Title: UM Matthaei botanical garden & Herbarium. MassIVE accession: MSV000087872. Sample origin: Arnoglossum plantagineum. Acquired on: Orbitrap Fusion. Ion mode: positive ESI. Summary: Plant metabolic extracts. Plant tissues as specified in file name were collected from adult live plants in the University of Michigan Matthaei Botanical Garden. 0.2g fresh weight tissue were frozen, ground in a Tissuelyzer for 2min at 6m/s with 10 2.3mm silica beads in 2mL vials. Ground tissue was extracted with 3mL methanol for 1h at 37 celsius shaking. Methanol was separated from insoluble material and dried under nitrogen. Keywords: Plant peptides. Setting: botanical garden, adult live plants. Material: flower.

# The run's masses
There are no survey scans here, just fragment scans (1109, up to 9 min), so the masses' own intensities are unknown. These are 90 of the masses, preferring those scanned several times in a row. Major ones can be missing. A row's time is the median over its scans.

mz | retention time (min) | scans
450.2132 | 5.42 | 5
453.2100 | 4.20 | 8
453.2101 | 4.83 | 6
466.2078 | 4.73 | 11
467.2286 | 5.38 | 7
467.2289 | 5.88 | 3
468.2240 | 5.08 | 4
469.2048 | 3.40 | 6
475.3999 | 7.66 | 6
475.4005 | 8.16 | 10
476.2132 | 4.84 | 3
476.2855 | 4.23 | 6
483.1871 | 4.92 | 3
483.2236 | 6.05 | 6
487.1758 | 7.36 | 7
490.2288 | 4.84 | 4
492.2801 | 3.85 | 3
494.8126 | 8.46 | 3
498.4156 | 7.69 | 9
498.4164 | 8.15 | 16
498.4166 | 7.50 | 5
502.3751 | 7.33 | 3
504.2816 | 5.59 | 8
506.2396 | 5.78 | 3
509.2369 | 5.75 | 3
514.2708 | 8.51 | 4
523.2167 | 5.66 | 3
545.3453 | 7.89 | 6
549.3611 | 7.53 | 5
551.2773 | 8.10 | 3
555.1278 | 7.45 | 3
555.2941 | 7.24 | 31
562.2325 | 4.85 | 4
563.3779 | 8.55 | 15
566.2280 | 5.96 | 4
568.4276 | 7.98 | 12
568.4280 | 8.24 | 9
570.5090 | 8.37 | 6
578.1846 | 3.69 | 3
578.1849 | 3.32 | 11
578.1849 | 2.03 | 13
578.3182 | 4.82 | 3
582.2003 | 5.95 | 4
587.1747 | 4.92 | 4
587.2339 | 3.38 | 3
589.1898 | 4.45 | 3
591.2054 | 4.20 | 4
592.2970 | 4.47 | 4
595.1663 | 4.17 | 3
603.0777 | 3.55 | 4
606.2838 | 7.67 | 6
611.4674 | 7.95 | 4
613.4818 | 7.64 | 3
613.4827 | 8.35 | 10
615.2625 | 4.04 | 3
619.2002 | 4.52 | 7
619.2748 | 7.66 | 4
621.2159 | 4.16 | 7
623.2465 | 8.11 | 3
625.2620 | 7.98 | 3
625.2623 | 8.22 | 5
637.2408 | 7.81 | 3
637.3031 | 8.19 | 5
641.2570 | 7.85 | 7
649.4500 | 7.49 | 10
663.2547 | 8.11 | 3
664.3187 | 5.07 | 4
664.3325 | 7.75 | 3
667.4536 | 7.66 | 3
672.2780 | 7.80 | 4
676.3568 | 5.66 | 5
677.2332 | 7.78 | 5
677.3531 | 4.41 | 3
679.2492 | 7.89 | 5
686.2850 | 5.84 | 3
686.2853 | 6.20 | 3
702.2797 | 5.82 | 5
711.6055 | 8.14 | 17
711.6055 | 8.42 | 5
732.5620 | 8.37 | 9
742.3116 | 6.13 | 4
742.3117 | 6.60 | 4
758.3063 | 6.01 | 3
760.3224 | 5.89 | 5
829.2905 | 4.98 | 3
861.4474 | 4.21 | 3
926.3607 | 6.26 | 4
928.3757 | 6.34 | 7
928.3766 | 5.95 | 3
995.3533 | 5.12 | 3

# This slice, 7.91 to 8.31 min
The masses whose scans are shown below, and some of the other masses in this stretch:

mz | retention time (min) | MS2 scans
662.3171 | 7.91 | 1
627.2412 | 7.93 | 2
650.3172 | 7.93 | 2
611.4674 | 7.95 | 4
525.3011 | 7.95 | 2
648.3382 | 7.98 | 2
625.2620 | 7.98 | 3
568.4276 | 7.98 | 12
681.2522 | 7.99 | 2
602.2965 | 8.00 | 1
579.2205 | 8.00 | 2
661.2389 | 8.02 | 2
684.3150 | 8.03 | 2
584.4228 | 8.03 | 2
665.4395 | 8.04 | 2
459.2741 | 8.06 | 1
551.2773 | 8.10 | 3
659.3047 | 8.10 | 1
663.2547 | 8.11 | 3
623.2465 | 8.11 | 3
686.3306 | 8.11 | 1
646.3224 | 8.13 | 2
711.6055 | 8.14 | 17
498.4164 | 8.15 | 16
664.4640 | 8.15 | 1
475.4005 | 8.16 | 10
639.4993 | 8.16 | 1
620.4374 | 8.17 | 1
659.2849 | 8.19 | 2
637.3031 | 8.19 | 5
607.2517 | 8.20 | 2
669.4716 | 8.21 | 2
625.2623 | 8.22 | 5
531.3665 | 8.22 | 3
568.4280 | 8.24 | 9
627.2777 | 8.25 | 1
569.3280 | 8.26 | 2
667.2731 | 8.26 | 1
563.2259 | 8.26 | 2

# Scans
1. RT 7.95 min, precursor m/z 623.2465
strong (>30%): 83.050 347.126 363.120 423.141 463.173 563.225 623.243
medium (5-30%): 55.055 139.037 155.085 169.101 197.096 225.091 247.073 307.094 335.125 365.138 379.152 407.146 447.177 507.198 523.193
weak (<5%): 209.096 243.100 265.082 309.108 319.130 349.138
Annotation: C32H40NaO11+; most likely C32H40O11 as [M+Na]+. No structure assigned.
Assigned peaks: 55.055 = C4H7+ | 83.050 = C5H7O+ | 139.037 = C5H8NaO3+ | 155.085 = C12H11+ | 169.101 = C13H13+ | 197.096 = C14H13O+ | 209.096 = C15H13O+ | 225.091 = C15H13O2+ | 243.100 = C13H16NaO3+ | 247.073 = C15H12NaO2+ | 307.094 = C17H16NaO4+ | 319.130 = C19H20NaO3+ | 335.125 = C19H20NaO4+ | 347.126 = C20H20NaO4+ | 363.120 = C20H20NaO5+ | 379.152 = C21H24NaO5+ | 407.146 = C22H24NaO6+ | 423.141 = C22H24NaO7+ | 447.177 = C25H28NaO6+ loss of C7H12O5 | 463.173 = C25H28NaO7+ loss of C7H12O4 | 507.198 = C27H32NaO8+ loss of C5H8O3 | 523.193 = C27H32NaO9+ loss of C5H8O2 | 563.225 = C30H36NaO9+ loss of C2H4O2 | 623.243 = C32H40NaO11+ precursor

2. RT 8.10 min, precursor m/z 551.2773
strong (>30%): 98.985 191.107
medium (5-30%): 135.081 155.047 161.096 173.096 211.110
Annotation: Composition C29H44O8P+; not identified further.
Assigned peaks: 98.985 = H4O4P+ | 135.081 = C9H11O+ | 155.047 = C4H12O4P+ | 161.096 = C11H13O+ | 173.096 = C12H13O+ | 191.107 = C12H15O2+ | 211.110 = C8H20O4P+

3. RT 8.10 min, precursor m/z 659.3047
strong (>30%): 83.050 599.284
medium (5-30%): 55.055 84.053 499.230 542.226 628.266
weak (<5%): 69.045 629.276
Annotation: Ion formula probably C33H48NaO12+. This spectrum alone may not be enough to confirm it.
Candidates for C33H48O12 [M+Na]+, with the chance of each: CC=C(C)C(=O)OC1C(C)=C2C(C1OC(=O)CCCCCC)C(C)(OC(C)=O)CC(OC(=O)CCC)C1(O)C2OC(=O)C1(C)O (in silico), p=0.06 | CC=C(C)C(=O)OC1C(C)=C2C(C1OC(=O)CCCCCCC)C(C)(OC(C)=O)CC(OC(=O)CC)C1(O)C2OC(=O)C1(C)O, p=0.04 | CC=C(C)C(=O)OC1C(C)=C2C(C1OC(=O)CCCCC)C(C)(OC(C)=O)CC(OC(=O)CCC)C1(O)C2OC2OCOC21C, p=0.03 | something else, p=0.87
Assigned peaks: 55.055 = C4H7+ | 83.050 = C5H7O+ | 499.230 = C26H36NaO8+ loss of C7H12O4 | 599.284 = C31H44NaO10+ loss of C2H4O2

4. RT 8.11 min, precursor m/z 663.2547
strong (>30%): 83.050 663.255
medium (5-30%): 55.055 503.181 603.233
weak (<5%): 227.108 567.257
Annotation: Precursor loses C2H4O2 to 603.233. By mass alone: 83.050 C5H7O+, 55.055 C4H7+. Formula candidates: C35H39N2O11+ 0.12. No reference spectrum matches.

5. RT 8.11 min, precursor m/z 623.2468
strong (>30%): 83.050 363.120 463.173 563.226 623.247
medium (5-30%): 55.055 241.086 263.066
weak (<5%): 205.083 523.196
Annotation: C32H40NaO11+; most likely C32H40O11 as [M+Na]+. No structure assigned. Likely class: Carboxylic acids and derivatives.
Assigned peaks: 55.055 = C4H7+ | 83.050 = C5H7O+ | 241.086 = C15H13O3+ | 363.120 = C20H20NaO5+ | 463.173 = C25H28NaO7+ loss of C7H12O4 | 563.226 = C30H36NaO9+ loss of C2H4O2 | 623.247 = C32H40NaO11+ precursor

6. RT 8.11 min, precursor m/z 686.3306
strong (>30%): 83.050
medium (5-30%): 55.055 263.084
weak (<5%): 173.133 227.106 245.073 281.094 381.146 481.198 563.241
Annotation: By mass alone: 83.050 C5H7O+, 55.055 C4H7+. No confident formula. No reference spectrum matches.

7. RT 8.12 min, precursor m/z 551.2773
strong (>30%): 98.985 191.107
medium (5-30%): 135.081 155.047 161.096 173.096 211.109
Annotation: Composition C29H44O8P+; not identified further.
Assigned peaks: 98.985 = H4O4P+ | 135.081 = C9H11O+ | 155.047 = C4H12O4P+ | 161.096 = C11H13O+ | 173.096 = C12H13O+ | 191.107 = C12H15O2+ | 211.109 = C8H20O4P+

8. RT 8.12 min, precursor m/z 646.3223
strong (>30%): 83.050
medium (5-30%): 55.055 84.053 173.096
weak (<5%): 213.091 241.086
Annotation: C34H48NO11+; most likely C34H44O11 as [M+NH4]+. No structure assigned.
Assigned peaks: 55.055 = C4H7+ | 83.050 = C5H7O+ | 173.096 = C12H13O+

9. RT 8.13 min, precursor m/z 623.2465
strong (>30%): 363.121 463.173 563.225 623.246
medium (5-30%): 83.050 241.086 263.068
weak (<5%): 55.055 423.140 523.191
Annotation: C32H40NaO11+; most likely C32H40O11 as [M+Na]+. No structure assigned. Likely class: Carboxylic acids and derivatives.
Assigned peaks: 55.055 = C4H7+ | 83.050 = C5H7O+ | 241.086 = C15H13O3+ | 263.068 = C15H12NaO3+ | 363.121 = C20H20NaO5+ | 463.173 = C25H28NaO7+ loss of C7H12O4 | 563.225 = C30H36NaO9+ loss of C2H4O2 | 623.246 = C32H40NaO11+ precursor

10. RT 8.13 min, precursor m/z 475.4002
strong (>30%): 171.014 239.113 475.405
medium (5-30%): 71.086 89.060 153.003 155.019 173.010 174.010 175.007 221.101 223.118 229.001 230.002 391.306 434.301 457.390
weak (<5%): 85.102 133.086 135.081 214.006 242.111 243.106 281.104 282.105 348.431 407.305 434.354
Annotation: By mass alone: 89.060 C4H9O2+, 71.086 C5H11+. No confident formula. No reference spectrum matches.

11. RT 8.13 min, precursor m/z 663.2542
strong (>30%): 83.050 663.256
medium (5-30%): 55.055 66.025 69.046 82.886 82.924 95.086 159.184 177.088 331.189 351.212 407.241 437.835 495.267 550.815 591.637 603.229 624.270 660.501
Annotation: Formula candidates: C38H40NaO9+ 0.65. If right, neutral C38H40O9, [M+Na]+. Assuming C38H40NaO9+: fragment formulas: 351.212 C27H27+, 177.088 C9H14NaO2+, 95.086 C7H11+, 83.050 C5H7O+, 55.055 C4H7+. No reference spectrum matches.

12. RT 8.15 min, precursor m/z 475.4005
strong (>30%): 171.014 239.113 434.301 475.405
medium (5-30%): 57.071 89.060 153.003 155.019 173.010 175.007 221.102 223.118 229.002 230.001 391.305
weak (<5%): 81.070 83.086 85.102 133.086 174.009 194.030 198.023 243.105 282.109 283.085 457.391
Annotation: By mass alone: 89.060 C4H9O2+, 57.071 C4H9+. No confident formula. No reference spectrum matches.

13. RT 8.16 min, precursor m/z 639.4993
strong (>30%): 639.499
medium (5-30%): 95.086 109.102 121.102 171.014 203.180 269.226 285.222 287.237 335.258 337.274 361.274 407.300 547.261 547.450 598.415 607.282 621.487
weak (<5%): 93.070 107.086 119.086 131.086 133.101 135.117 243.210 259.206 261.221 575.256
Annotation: C41H67O5+; most likely C41H66O5 as [M+H]+. No structure assigned. Likely class: Glycerolipids.
Assigned peaks: 93.070 = C7H9+ | 95.086 = C7H11+ | 107.086 = C8H11+ | 109.102 = C8H13+ | 119.086 = C9H11+ | 121.102 = C9H13+ | 131.086 = C10H11+ | 133.101 = C10H13+ | 135.117 = C10H15+ | 203.180 = C15H23+ | 243.210 = C18H27+ | 259.206 = C18H27O+ | 261.221 = C18H29O+ | 269.226 = C20H29+ | 285.222 = C20H29O+ | 287.237 = C20H31O+ | 335.258 = C21H35O3+ | 337.274 = C21H37O3+ | 361.274 = C23H37O3+ | 547.450 = C38H59O2+ loss of C3H8O3 | 621.487 = C41H65O4+ loss of H2O | 639.499 = C41H67O5+ precursor

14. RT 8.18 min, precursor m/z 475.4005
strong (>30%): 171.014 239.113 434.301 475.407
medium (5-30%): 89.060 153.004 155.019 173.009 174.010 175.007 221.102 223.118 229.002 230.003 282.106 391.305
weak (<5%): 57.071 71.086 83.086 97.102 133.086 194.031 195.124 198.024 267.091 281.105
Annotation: By mass alone: 173.009 C6H5O6+, 89.060 C4H9O2+. No confident formula. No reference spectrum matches.

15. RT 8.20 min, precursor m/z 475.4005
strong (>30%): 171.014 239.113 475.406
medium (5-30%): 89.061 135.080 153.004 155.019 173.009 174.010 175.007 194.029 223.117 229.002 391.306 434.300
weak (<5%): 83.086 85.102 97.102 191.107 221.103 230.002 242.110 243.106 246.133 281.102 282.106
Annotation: By mass alone: 173.009 C6H5O6+, 89.061 C4H9O2+. No confident formula. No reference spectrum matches.

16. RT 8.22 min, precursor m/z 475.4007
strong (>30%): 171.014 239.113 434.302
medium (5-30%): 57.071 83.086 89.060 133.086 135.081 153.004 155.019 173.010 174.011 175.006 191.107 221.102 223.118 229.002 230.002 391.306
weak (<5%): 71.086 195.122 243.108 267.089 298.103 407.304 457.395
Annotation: By mass alone: 135.081 C9H11O+, 89.060 C4H9O2+, 83.086 C6H11+, 57.071 C4H9+. No confident formula. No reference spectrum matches.

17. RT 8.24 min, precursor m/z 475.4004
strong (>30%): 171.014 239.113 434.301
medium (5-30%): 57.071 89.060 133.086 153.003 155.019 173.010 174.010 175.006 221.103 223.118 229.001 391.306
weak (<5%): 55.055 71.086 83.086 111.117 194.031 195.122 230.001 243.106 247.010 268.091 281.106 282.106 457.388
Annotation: By mass alone: 133.086 C6H13O3+, 89.060 C4H9O2+, 57.071 C4H9+. No confident formula. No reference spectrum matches.

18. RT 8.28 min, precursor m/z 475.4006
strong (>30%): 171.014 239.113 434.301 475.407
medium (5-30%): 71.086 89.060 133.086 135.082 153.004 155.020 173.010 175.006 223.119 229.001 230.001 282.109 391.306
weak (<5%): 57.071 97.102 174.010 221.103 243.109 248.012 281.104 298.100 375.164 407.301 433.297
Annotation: By mass alone: 89.060 C4H9O2+, 71.086 C5H11+. Often a marker: 89.060 (polyethylene glycol unit); isomers are possible. No confident formula. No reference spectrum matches.

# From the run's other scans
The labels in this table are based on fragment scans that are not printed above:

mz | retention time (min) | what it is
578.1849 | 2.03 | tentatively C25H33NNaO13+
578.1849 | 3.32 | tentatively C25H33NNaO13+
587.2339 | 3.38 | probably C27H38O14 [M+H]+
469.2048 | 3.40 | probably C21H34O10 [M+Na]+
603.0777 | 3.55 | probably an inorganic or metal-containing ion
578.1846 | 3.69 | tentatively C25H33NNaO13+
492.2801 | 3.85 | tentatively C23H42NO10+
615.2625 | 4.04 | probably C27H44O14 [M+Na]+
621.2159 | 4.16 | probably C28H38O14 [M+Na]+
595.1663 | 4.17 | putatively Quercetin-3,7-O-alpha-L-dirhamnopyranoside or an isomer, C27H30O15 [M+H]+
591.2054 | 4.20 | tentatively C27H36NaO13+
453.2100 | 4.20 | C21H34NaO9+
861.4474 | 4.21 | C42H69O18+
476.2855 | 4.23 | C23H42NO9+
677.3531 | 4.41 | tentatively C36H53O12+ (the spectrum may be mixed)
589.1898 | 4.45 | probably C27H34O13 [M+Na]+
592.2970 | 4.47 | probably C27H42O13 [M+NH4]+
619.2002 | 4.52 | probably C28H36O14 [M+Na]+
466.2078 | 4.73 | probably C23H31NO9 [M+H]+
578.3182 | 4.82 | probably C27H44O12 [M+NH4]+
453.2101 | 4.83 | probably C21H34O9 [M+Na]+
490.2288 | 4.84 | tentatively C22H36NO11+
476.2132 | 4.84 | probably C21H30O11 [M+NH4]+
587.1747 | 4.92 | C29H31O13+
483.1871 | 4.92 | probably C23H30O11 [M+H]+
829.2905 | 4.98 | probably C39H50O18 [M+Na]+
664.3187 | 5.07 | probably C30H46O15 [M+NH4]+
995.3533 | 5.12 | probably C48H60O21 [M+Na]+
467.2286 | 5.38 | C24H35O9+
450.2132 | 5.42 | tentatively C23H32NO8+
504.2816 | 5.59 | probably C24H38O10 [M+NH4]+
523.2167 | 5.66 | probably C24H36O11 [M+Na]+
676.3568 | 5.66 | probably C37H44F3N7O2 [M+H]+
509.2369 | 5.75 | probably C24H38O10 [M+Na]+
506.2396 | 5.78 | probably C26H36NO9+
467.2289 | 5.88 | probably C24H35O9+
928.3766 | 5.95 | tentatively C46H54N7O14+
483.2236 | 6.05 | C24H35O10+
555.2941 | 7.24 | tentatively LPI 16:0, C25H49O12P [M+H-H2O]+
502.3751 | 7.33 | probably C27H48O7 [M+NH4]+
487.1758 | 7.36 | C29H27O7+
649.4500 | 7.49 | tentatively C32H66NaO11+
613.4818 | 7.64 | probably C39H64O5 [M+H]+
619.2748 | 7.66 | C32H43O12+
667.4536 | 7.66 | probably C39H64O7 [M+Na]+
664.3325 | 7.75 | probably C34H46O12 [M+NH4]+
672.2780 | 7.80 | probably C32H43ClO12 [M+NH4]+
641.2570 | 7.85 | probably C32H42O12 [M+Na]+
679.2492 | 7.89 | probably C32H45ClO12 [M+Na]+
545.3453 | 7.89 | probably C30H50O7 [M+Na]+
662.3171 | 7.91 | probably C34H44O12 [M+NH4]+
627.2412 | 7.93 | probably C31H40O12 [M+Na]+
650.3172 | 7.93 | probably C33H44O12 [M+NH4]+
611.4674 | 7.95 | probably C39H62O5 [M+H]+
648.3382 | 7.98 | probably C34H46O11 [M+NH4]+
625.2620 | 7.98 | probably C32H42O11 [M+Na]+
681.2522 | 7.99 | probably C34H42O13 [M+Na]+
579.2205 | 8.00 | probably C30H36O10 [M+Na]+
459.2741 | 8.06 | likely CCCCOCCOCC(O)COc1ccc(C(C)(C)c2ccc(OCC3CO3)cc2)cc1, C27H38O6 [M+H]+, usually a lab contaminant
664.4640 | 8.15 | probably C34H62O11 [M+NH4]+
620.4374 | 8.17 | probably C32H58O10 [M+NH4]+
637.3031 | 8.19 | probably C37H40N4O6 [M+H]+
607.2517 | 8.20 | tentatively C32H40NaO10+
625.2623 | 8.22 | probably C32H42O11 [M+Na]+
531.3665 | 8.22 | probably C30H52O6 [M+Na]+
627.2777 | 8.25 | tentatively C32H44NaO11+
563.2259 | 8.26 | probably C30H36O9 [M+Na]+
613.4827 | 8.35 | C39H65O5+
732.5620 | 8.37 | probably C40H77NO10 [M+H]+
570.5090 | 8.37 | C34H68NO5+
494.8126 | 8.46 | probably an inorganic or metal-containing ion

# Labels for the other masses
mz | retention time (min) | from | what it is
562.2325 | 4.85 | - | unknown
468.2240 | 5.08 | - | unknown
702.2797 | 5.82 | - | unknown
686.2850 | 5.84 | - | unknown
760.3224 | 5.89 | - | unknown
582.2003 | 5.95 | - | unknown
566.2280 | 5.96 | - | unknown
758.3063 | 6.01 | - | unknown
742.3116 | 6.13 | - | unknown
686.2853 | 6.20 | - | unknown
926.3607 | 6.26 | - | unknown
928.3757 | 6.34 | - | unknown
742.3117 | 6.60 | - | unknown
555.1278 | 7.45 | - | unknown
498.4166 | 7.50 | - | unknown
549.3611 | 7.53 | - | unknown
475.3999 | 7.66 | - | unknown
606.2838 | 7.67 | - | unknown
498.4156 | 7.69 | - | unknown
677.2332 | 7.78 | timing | probably [M+Na]+ of the molecule that gives 672.2780 (C32H43ClO12)
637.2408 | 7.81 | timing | probably [M+H-H2O]+ of the molecule that gives 672.2780 (C32H43ClO12)
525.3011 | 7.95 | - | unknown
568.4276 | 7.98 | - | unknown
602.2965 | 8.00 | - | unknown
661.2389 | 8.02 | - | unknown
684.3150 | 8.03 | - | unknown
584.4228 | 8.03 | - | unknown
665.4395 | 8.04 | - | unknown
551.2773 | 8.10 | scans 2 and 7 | C29H44O8P+
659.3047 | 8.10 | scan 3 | tentatively C33H48NaO12+
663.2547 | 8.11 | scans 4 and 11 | unknown
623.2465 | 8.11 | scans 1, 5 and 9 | probably C32H40O11 [M+Na]+
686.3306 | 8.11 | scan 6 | unknown
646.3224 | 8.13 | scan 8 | probably C34H44O11 [M+NH4]+
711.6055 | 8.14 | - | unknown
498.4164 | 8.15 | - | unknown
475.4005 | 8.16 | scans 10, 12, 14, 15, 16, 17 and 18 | unknown
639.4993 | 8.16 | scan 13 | probably C41H66O5 [M+H]+
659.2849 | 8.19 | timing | probably [M+Na]+ of the molecule that gives 637.3031 (C37H40N4O6)
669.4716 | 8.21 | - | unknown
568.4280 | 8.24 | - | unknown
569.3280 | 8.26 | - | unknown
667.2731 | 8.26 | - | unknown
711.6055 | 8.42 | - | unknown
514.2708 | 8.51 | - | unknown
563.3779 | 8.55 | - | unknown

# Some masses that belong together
- At 7.80 min, 3 masses probably come from one molecule, C32H43ClO12: 672.2780 [M+NH4]+, 677.2332 [M+Na]+ and 637.2408 [M+H-H2O]+.
- At 8.19 min, 2 masses probably come from one molecule, C37H40N4O6: 637.3031 [M+H]+ and 659.2849 [M+Na]+.